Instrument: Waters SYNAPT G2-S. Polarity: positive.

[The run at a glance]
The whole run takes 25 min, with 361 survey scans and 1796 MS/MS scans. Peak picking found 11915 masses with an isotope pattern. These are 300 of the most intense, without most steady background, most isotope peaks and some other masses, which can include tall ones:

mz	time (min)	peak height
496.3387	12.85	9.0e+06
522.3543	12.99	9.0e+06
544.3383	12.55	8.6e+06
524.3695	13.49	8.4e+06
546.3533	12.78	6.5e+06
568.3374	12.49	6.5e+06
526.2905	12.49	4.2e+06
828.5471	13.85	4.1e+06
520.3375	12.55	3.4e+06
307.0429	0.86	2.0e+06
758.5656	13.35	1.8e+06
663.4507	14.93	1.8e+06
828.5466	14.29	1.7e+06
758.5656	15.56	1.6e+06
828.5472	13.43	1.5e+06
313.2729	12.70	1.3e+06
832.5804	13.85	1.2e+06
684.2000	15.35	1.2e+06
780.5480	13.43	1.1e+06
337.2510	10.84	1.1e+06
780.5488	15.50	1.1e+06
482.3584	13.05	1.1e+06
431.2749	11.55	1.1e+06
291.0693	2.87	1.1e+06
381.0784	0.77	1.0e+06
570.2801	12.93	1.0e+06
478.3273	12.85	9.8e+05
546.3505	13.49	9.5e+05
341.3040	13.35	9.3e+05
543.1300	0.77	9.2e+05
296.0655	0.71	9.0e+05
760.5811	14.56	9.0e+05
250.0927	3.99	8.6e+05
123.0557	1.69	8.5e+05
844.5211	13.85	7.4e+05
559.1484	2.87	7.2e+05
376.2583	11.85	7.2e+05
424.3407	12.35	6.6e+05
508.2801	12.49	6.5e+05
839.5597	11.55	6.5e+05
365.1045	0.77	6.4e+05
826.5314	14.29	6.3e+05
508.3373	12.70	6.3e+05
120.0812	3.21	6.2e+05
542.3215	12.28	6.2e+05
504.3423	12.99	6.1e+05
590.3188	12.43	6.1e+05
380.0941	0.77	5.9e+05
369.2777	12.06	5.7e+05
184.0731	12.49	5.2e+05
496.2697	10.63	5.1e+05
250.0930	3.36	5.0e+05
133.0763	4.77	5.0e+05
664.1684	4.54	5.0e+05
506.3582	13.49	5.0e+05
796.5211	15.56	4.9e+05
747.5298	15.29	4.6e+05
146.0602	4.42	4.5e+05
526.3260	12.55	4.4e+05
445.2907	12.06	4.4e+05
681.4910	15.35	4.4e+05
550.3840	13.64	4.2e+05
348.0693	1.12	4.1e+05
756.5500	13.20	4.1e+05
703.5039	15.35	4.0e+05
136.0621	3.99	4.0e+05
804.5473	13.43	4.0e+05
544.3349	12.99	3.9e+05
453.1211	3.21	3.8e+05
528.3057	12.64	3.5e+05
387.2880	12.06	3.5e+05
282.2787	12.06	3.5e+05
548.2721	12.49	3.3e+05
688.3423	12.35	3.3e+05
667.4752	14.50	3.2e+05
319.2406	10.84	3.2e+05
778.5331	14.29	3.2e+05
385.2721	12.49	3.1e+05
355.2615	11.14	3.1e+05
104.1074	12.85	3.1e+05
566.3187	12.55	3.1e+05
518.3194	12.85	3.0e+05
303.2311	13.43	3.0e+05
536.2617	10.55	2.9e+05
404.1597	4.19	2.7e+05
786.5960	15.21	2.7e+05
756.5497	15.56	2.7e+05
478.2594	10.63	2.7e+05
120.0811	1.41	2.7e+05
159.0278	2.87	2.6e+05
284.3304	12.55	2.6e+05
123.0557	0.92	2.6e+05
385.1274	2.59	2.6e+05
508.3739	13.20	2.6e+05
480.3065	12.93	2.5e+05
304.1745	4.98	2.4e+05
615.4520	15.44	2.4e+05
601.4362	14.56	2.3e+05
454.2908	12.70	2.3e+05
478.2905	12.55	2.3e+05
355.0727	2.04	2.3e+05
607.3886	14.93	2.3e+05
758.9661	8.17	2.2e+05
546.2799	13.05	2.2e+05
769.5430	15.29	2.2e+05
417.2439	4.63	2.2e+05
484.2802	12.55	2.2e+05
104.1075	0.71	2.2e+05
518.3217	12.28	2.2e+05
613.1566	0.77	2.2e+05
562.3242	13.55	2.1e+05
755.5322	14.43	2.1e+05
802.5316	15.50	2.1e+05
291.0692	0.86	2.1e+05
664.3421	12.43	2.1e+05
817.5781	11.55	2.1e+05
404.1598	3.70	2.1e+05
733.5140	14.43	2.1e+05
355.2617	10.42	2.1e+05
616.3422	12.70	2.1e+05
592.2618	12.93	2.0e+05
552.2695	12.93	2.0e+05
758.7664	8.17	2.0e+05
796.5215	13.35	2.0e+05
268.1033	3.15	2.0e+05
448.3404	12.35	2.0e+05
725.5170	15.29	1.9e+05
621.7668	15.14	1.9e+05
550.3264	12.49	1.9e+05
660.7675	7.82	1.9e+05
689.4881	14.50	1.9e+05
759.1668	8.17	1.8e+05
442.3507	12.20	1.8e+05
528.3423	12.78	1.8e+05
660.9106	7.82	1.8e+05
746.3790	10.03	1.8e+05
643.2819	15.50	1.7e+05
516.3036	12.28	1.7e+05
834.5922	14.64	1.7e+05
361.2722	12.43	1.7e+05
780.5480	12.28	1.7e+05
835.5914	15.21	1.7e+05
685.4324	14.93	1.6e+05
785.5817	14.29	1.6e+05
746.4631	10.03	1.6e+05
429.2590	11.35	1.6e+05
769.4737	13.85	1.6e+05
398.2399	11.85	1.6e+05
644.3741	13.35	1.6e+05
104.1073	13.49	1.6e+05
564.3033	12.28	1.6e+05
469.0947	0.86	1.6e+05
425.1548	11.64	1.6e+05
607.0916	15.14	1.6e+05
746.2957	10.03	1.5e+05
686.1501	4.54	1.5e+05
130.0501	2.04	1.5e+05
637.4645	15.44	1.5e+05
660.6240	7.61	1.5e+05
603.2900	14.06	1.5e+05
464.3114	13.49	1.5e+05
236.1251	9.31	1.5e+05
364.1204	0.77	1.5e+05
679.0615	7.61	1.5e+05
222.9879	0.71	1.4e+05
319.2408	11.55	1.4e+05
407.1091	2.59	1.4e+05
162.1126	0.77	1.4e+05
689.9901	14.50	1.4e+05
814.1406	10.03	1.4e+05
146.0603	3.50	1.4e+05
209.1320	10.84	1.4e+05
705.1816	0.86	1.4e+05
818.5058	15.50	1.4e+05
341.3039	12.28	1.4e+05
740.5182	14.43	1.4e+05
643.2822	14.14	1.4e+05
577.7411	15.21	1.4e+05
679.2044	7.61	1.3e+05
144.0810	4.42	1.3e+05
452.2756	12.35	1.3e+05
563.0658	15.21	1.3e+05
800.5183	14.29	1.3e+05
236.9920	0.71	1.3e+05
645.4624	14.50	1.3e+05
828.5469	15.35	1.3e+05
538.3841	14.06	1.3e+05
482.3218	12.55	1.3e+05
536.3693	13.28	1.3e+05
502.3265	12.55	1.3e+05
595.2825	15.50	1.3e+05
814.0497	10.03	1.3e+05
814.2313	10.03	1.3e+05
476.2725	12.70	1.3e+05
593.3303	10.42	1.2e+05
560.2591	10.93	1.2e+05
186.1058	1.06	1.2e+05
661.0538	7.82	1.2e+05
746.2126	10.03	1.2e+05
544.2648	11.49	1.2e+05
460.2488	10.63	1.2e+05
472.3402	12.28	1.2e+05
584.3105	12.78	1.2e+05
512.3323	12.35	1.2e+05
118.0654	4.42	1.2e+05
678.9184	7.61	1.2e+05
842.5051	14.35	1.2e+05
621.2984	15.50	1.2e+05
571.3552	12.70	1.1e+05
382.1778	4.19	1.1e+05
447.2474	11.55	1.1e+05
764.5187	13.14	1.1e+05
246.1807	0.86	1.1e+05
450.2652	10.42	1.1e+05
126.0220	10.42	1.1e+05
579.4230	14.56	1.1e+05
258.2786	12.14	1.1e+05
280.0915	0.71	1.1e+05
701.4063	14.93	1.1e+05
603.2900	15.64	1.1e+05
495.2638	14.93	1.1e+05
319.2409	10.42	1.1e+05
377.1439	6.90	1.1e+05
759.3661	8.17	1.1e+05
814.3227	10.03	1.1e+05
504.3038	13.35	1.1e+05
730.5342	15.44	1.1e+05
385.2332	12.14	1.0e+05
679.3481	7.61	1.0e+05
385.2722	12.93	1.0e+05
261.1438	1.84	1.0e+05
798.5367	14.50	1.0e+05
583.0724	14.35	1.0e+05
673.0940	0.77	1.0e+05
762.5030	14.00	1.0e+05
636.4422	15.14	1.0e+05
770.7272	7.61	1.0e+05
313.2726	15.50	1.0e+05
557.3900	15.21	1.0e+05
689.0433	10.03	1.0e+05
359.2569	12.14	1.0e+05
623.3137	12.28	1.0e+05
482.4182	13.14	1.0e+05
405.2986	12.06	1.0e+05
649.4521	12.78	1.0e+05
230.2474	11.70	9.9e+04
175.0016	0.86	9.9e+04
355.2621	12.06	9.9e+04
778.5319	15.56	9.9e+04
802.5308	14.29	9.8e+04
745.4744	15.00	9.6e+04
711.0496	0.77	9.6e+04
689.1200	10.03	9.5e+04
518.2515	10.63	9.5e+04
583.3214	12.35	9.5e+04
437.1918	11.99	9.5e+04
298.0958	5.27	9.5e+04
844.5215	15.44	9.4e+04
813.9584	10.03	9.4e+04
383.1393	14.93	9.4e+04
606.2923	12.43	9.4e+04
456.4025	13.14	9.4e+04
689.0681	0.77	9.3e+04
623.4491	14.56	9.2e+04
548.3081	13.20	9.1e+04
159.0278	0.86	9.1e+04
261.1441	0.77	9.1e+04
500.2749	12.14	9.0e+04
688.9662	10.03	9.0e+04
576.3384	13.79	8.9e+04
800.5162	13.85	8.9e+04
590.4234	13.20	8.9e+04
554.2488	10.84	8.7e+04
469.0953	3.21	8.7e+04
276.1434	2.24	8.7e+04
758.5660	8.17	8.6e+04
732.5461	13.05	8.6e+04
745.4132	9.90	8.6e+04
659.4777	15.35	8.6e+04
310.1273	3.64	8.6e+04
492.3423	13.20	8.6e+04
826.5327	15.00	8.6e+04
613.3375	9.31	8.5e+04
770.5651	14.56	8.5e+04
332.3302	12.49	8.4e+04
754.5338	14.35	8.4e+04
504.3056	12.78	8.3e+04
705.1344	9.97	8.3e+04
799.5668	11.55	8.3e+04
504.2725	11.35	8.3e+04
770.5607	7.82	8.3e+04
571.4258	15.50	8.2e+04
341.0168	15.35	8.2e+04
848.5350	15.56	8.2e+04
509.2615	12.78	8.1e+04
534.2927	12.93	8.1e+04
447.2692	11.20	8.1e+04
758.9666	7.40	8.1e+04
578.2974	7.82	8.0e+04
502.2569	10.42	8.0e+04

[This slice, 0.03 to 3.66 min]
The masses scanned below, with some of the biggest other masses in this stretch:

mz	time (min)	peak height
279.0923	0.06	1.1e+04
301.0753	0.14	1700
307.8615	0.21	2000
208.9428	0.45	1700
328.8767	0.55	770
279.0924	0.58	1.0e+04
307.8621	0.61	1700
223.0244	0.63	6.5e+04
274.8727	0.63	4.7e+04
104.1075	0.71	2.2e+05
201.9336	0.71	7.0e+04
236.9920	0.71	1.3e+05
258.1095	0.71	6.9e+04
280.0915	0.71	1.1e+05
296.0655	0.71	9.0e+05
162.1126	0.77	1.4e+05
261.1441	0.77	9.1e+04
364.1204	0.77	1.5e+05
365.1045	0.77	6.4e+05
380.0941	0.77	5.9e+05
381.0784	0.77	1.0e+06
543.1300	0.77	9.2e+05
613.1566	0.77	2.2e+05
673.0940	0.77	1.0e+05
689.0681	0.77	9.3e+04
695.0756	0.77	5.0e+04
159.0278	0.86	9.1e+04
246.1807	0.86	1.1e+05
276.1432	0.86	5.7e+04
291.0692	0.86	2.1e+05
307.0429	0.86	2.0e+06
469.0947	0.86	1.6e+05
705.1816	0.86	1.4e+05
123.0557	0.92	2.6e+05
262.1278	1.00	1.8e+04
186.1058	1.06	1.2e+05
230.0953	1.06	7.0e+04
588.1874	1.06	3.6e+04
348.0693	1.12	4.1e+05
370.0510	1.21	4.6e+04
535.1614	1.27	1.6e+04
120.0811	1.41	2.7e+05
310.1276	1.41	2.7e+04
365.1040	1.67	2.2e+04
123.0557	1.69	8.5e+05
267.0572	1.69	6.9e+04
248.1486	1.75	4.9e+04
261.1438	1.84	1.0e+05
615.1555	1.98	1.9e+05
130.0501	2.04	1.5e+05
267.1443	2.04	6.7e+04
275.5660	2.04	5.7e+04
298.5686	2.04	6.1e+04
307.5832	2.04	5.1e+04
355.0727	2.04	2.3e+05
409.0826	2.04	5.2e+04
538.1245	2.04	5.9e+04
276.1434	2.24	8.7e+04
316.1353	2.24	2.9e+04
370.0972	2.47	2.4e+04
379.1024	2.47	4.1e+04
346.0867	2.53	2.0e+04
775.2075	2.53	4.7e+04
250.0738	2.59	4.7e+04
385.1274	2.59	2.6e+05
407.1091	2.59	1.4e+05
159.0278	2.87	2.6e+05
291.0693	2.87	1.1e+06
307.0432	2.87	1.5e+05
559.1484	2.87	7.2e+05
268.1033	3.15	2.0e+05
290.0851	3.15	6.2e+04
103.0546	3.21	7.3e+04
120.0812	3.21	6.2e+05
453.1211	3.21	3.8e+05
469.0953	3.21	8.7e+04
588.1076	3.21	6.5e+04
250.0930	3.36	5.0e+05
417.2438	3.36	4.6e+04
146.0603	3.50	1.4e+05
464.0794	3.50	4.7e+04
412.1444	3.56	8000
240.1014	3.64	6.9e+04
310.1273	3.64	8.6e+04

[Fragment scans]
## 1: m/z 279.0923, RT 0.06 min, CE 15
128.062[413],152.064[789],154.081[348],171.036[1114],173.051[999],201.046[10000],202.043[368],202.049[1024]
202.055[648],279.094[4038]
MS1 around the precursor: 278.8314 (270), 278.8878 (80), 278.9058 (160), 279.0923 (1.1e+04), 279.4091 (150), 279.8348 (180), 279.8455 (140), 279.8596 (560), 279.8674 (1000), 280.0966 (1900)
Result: [M+H]+ of C18H15OP; best candidate, uncertain: Triphenylphosphine oxide, O=P(c1ccccc1)(c1ccccc1)c1ccccc1. A better scan would help confirm this.
Chance of each structure for C18H15OP [M+H]+: Triphenylphosphine oxide, O=P(c1ccccc1)(c1ccccc1)c1ccccc1: 0.67; other: 0.33
Peak formulas, by exact mass: 201.046 C12H10OP+; 279.094 C18H16OP+ precursor

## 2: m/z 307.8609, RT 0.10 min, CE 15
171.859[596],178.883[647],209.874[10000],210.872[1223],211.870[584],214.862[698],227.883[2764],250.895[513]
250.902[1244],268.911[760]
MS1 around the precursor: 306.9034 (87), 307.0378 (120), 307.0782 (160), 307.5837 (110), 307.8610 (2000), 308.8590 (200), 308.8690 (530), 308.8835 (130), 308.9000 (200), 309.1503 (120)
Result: Likely inorganic or metal-containing ion. A better scan would help confirm this.

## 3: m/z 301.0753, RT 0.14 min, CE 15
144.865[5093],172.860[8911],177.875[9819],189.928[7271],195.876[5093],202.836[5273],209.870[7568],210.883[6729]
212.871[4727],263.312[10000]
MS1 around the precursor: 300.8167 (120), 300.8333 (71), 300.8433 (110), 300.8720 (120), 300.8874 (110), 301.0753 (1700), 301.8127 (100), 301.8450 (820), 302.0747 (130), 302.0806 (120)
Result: Tentative composition C18H15NaOP+. This ion alone may not settle the call. Some main peaks are unassigned, so the spectrum may be mixed.

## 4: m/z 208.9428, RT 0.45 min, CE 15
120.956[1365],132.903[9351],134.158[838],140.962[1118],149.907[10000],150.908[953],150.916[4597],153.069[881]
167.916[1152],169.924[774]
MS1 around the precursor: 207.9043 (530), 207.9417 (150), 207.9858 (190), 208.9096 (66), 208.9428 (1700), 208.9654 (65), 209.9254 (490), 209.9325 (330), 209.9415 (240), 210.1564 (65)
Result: Likely inorganic or metal-containing ion.

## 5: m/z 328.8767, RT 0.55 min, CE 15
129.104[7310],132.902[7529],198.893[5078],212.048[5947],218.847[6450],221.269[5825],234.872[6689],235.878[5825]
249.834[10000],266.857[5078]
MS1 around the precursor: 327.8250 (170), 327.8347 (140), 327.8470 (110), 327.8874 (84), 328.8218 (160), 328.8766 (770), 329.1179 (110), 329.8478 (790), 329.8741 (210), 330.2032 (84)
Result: Unassigned. The spectrum may be mixed.

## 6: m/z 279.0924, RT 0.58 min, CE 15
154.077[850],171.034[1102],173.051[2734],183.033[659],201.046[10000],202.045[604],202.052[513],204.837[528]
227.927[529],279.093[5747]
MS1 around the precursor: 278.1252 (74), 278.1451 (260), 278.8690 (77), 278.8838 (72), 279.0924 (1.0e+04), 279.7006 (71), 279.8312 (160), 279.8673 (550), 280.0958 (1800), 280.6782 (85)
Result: Composition C18H16OP+; not identified further. A better scan would help confirm this.

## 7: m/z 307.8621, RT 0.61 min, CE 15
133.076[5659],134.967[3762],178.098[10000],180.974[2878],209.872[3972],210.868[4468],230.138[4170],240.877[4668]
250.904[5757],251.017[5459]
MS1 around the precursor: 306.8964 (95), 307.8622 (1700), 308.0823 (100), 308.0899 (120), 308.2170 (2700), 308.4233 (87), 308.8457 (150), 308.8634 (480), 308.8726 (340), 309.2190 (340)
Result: Likely inorganic or metal-containing ion. A better scan would help confirm this. The spectrum may be mixed.

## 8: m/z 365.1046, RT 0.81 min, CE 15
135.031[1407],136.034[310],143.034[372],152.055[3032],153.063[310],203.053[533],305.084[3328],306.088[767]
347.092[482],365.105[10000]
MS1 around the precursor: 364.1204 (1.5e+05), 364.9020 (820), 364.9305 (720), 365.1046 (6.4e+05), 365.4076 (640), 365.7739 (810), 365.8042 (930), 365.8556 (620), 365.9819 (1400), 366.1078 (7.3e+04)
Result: [M+Na]+ of C12H22O11; a weak lead is Melibiose, OCC1OC(OCC2OC(O)C(O)C(O)C2O)C(O)C(O)C1O or something close to it.

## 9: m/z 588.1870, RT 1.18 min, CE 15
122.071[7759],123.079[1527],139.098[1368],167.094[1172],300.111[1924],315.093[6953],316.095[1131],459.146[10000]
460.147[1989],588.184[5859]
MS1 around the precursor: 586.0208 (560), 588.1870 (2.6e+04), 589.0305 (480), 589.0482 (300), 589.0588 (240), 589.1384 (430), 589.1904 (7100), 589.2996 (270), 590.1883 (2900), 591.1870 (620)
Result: Fragments with one fitting formula: 139.098 C6H11N4+, 122.071 C6H8N3+.

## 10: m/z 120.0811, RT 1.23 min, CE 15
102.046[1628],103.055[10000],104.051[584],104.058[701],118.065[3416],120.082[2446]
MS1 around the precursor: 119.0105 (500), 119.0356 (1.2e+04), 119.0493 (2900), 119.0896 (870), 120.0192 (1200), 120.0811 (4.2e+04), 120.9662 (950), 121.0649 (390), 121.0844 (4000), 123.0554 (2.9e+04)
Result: Neutral losses: NH3 to 103.055. Fragments with one fitting formula: 118.065 C8H8N+, 103.055 C8H7+.

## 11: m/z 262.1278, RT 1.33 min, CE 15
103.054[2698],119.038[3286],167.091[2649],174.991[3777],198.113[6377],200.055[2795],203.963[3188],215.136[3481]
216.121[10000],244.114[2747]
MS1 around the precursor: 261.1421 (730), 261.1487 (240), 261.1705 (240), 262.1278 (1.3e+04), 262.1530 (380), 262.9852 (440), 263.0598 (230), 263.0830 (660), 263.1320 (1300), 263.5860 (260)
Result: Neutral losses: CH2O2 + H2O to 198.113. Fragments with one fitting formula: 103.054 C8H7+.

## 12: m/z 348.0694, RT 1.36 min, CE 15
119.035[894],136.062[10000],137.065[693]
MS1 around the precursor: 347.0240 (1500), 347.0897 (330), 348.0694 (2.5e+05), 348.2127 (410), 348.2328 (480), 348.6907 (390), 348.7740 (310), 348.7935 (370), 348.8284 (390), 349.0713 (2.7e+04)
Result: Likely adenosine 5'-monophosphate, Nc1ncnc2c1ncn2C1OC(COP(=O)(O)O)C(O)C1O or a close isomer (C10H14N5O7P, [M+H]+).
Chance of each structure for C10H14N5O7P [M+H]+: adenosine 5'-monophosphate, Nc1ncnc2c1ncn2C1OC(COP(=O)(O)O)C(O)C1O: 0.29; 3'-AMP, Nc1ncnc2c1ncn2C1OC(CO)C(OP(=O)(O)O)C1O: 0.05; 2'-Adenylic acid, Nc1ncnc2c1ncn2C1OC(CO)C(O)C1OP(=O)(O)O: 0.04; other: 0.62
Peak formulas, by exact mass: 119.035 C5H3N4+; 136.062 C5H6N5+

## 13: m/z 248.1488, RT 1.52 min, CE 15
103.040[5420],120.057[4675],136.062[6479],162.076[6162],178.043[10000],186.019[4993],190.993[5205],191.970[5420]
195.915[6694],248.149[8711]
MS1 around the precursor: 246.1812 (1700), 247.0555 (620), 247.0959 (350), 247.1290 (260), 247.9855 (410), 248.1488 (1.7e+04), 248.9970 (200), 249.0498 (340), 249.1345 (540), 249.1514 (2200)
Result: Not annotated.

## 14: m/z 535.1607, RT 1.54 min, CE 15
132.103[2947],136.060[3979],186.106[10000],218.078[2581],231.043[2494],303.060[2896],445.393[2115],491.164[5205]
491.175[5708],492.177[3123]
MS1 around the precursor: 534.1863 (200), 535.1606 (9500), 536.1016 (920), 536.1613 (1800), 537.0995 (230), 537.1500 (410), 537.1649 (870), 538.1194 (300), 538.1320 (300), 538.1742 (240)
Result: Neutral losses: CO2 to 491.175. Fragments with one fitting formula: 132.103 C6H14NO2+.

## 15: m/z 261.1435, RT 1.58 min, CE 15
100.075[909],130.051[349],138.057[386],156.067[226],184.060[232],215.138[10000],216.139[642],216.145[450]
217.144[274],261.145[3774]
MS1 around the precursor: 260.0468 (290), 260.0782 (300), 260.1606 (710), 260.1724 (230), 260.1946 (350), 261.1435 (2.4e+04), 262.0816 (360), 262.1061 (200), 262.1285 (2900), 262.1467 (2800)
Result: Composition C11H21N2O5+; not identified further. A better scan would help confirm this.

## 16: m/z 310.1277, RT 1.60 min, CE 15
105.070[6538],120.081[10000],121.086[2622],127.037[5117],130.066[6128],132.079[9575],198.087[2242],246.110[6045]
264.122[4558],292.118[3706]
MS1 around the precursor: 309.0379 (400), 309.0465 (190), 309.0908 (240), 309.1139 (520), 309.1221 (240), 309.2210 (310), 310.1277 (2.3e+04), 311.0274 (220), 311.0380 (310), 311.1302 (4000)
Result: Tentative composition C15H20NO6+. The call may need more than this one scan.

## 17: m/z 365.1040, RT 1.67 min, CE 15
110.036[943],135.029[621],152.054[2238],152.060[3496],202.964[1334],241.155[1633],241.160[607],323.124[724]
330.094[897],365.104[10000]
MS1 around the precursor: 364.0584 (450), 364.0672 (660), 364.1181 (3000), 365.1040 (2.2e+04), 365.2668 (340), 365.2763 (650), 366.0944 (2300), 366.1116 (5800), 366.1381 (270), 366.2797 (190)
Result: Not annotated.

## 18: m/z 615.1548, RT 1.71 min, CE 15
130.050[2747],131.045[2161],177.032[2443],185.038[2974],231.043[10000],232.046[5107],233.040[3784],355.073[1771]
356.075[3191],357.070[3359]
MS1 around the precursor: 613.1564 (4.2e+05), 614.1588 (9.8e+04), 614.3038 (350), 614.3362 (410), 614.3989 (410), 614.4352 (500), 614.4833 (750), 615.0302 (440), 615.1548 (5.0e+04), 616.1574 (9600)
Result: Fragments with one fitting formula: 130.050 C5H8NO3+.

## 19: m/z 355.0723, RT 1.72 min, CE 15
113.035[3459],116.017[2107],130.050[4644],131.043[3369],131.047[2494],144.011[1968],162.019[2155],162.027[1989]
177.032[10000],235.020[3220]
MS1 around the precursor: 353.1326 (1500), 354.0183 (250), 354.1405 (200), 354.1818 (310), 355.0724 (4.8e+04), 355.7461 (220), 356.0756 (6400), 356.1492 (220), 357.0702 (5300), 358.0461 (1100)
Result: Tentative composition C10H19N4O6S2+.
Chance of each structure for C10H18N4O6S2 [M+H]+: Cys-Gly disulfide, NC(CSSCC(N)C(=O)NCC(=O)O)C(=O)NCC(=O)O: 0.44; NCC(=O)NC(CSSCC(NC(=O)CN)C(=O)O)C(=O)O: 0.03; other: 0.53
Peak formulas, by exact mass: 113.035 C4H5N2O2+; 116.017 C4H6NOS+; 130.050 C5H8NO3+; 131.047 C7H5N3+•; 144.011 C5H6NO2S+; 177.032 C5H9N2O3S+

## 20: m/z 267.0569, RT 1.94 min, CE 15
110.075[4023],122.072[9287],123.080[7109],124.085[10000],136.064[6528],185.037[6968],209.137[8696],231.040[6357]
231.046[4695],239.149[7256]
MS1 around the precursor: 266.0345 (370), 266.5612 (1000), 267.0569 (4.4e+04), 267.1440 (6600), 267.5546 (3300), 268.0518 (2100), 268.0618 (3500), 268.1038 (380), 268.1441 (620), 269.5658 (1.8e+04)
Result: Unknown.

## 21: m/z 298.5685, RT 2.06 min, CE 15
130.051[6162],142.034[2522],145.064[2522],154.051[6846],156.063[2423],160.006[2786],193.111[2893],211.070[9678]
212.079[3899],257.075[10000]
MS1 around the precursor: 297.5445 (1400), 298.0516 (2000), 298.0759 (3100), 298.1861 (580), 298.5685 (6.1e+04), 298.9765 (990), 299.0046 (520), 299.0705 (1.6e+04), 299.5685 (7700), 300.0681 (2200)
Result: Likely multiply charged ion. This ion alone may not settle the call.

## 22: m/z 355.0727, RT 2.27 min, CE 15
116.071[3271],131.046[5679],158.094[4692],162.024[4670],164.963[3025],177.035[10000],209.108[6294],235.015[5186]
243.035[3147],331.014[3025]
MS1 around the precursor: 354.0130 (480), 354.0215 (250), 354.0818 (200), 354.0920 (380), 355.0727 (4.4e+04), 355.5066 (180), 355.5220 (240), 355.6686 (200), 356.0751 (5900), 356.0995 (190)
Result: Fragments with one fitting formula: 116.071 C5H10NO2+.

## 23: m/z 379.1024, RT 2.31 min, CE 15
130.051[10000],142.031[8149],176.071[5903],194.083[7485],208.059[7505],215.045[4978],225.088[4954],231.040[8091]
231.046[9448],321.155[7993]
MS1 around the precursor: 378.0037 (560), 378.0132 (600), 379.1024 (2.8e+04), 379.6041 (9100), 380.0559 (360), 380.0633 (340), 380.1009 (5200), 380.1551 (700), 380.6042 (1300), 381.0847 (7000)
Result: Likely multiply charged ion. This ion alone may not settle the call.

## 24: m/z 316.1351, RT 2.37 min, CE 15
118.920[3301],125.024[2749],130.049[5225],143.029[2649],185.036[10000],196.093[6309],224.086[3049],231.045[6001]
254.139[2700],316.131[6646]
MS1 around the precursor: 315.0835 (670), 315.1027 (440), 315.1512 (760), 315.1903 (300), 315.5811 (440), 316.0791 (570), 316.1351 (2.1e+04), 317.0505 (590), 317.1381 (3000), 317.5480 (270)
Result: Fragments with one fitting formula: 125.024 C6H5O3+.

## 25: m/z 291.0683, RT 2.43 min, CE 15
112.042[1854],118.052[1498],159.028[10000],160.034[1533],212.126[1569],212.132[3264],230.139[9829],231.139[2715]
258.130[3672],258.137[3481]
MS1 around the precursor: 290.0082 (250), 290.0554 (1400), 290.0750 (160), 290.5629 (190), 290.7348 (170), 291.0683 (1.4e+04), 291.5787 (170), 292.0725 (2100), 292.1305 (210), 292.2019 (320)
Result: Composition C10H12N4NaO5+; not identified further. A better scan would help confirm this. Some main peaks are unassigned, so the spectrum may be mixed.

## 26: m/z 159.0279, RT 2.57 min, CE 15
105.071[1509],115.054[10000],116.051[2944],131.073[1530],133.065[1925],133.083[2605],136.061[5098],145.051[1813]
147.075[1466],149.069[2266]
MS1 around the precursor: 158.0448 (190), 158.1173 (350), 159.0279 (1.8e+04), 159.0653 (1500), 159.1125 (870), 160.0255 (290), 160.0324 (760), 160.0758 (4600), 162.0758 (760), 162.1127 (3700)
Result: Appears at about the same time as scan 25, which has this ion among its fragments, so it may be a piece formed before the scan. From this scan alone: Not annotated.

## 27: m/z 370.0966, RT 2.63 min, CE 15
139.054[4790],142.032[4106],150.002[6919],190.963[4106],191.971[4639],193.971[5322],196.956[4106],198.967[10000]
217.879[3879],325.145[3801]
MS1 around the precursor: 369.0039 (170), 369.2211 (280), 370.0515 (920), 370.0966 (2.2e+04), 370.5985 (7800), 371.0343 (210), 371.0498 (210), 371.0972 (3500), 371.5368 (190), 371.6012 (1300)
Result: Likely multiply charged ion. This ion alone may not settle the call.

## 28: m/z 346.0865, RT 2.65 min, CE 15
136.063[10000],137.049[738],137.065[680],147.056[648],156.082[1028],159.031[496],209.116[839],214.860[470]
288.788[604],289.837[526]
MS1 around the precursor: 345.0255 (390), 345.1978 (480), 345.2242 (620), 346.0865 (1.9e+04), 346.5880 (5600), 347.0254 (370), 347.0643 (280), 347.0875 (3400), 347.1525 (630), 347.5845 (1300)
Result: Likely multiply charged ion. This ion alone may not settle the call.

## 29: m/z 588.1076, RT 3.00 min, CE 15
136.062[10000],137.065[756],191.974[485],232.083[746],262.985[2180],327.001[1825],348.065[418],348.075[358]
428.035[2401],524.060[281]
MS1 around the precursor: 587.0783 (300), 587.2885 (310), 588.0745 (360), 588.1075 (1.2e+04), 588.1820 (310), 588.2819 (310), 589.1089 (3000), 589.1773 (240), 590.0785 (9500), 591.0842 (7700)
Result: [M+H]+ of C17H27N5O14P2; a weak lead is CCOC1OC(COP(=O)(O)OP(=O)(O)OCC2OC(n3cnc4c(N)ncnc43)C(O)C2O)C(O)C1O or something close to it.
Peak formulas, by exact mass: 136.062 C5H6N5+

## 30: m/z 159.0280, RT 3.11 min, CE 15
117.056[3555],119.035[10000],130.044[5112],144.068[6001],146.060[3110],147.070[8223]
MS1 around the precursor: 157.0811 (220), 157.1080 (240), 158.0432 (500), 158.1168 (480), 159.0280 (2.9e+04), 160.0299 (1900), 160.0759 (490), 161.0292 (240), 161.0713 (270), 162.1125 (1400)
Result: This mass peaks at the same time as that of scan 25, whose fragments include this mass, so it may be a piece formed before the scan. Without that clue: Composition C6H7O5+; not identified further. Some main peaks are unassigned, so the spectrum may be mixed.

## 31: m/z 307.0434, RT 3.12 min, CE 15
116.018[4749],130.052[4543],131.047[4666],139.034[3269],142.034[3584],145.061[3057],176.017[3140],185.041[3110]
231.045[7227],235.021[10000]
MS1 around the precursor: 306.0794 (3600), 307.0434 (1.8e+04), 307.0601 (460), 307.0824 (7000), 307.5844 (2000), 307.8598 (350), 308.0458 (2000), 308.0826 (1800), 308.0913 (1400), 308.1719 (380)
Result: This mass peaks at the same time as that of scan 25, and together they fit one molecule, C10H12N4O5, as [M+Na]+ there and [M+K]+ here. Without that clue: Fragments with one fitting formula: 145.061 C5H9N2O3+.

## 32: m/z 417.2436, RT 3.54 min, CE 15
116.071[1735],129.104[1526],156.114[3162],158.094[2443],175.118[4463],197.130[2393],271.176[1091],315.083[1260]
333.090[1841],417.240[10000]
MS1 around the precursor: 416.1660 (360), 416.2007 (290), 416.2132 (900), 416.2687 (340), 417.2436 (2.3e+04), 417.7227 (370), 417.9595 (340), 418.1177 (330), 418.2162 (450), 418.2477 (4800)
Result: Fragments with one fitting formula: 116.071 C5H10NO2+.

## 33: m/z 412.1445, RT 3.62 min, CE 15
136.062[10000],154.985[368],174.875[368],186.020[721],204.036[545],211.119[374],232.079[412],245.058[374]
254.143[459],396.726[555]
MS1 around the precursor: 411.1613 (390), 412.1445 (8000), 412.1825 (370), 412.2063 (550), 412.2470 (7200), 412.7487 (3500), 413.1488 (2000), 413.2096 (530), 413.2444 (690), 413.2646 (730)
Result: No annotation. The spectrum may be mixed.

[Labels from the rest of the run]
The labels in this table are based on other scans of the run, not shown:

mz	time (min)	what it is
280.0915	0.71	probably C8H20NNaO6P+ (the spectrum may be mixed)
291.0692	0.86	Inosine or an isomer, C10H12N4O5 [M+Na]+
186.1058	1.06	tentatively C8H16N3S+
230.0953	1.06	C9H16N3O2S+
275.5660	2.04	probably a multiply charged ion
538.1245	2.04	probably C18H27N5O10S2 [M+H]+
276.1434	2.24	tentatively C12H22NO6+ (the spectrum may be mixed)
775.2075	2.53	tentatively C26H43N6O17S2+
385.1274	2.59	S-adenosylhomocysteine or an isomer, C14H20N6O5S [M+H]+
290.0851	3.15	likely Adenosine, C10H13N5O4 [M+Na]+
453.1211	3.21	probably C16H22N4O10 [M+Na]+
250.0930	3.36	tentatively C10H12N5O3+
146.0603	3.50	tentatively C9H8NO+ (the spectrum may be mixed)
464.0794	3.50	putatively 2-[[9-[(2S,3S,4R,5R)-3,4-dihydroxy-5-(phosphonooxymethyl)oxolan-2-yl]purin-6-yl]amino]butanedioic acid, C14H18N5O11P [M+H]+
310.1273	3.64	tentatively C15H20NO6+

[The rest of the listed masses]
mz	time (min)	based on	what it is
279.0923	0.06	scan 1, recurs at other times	tentatively Triphenylphosphine oxide, C18H15OP [M+H]+, usually a lab contaminant (perhaps background, or a peak's tail)
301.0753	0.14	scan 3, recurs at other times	tentatively C18H15NaOP+ (the spectrum may be mixed) (perhaps background, or a peak's tail)
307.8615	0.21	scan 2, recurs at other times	probably an inorganic or metal-containing ion (perhaps background, or a peak's tail)
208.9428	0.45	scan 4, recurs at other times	probably an inorganic or metal-containing ion (perhaps background, or a peak's tail)
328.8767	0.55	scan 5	no label
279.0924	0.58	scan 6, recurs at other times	probably C18H16OP+ (perhaps background, or a peak's tail)
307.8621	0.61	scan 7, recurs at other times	probably an inorganic or metal-containing ion (perhaps background, or a peak's tail)
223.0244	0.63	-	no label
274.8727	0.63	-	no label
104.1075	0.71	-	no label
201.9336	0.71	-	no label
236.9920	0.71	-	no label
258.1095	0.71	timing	probably [M+H]+ of the molecule that gives 280.0915 (C8H20NO6P)
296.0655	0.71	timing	probably [M+K]+ of the molecule that gives 280.0915 (C8H20NO6P)
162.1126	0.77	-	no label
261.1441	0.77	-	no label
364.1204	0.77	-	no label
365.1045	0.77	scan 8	tentatively Melibiose or an isomer, C12H22O11 [M+Na]+
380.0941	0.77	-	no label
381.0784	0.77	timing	probably [M+K]+ of the molecule that gives 365.1045 (tentatively Melibiose or an isomer)
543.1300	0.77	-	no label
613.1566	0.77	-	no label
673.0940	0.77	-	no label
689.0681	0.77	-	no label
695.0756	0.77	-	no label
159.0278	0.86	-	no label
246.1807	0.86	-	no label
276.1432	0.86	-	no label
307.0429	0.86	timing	probably [M+K]+ of the molecule that gives 291.0692 (Inosine or an isomer)
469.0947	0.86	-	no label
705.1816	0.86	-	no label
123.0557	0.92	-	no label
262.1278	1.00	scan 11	no label
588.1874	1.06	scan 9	no label
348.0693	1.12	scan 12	likely adenosine 5'-monophosphate or an isomer, C10H14N5O7P [M+H]+
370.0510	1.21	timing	probably [M+Na]+ of the molecule that gives 348.0693 (likely adenosine 5'-monophosphate or an isomer)
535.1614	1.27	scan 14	no label
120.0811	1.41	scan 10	no label
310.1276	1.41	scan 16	tentatively C15H20NO6+
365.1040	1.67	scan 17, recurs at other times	no label (perhaps background, or a peak's tail)
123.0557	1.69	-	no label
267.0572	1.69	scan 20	no label
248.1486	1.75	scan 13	no label
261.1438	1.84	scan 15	probably C11H21N2O5+
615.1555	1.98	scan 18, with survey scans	probably an isotope peak of 613.1561
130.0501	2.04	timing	probably an in-source fragment of the molecule that gives 355.0727 (tentatively C10H19N4O6S2+)
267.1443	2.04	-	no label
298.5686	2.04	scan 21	probably a multiply charged ion
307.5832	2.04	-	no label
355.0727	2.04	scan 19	tentatively C10H19N4O6S2+
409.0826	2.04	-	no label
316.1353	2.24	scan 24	no label
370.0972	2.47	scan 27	probably a multiply charged ion
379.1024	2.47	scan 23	probably a multiply charged ion
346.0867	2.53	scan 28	probably a multiply charged ion
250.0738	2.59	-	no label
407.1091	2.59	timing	probably [M+Na]+ of the molecule that gives 385.1274 (S-adenosylhomocysteine or an isomer)
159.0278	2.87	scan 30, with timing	C6H7O5+, probably an in-source fragment of the molecule that gives 291.0693 (C10H12N4O5)
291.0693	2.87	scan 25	probably C10H12N4NaO5+ (the spectrum may be mixed), which with 307.0432, 559.1484 and 159.0278 fits [M+Na]+ of C10H12N4O5
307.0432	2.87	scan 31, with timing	probably [M+K]+ of the molecule that gives 291.0693 (C10H12N4O5)
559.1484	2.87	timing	probably [2M+Na]+ of the molecule that gives 291.0693 (C10H12N4O5)
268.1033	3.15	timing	probably [M+H]+ of the molecule that gives 290.0851 (likely Adenosine)
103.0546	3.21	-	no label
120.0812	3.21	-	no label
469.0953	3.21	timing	probably [M+K]+ of the molecule that gives 453.1211 (C16H22N4O10)
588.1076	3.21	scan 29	tentatively CCOC1OC(COP(=O)(O)OP(=O)(O)OCC2OC(n3cnc4c(N)ncnc43)C(O)C2O)C(O)C1O or an isomer, C17H27N5O14P2 [M+H]+
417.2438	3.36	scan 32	no label
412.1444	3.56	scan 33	no label
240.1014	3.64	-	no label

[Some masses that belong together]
- At 0.71 min, 3 masses probably come from one molecule, C8H20NO6P: 280.0915 [M+Na]+, 258.1095 [M+H]+ and 296.0655 [M+K]+.
- At 0.77 min, 2 masses probably come from one molecule, tentatively Melibiose or an isomer (C12H22O11): 365.1045 [M+Na]+ and 381.0784 [M+K]+.
- At 0.86 min, 2 masses probably come from one molecule, Inosine or an isomer (C10H12N4O5): 291.0692 [M+Na]+ and 307.0429 [M+K]+.
- At 1.12 min, 2 masses probably come from one molecule, likely adenosine 5'-monophosphate or an isomer (C10H14N5O7P): 348.0693 [M+H]+ and 370.0510 [M+Na]+.
- At 2.59 min, 2 masses probably come from one molecule, S-adenosylhomocysteine or an isomer (C14H20N6O5S): 385.1274 [M+H]+ and 407.1091 [M+Na]+.
- At 2.87 min, 4 masses probably come from one molecule, C10H12N4O5: 291.0693 [M+Na]+, 307.0432 [M+K]+, 559.1484 [2M+Na]+ and 159.0278 fragment.
- At 3.15 min, 2 masses probably come from one molecule, likely Adenosine (C10H13N5O4): 290.0851 [M+Na]+ and 268.1033 [M+H]+.
- At 3.21 min, 2 masses probably come from one molecule, C16H22N4O10: 453.1211 [M+Na]+ and 469.0953 [M+K]+.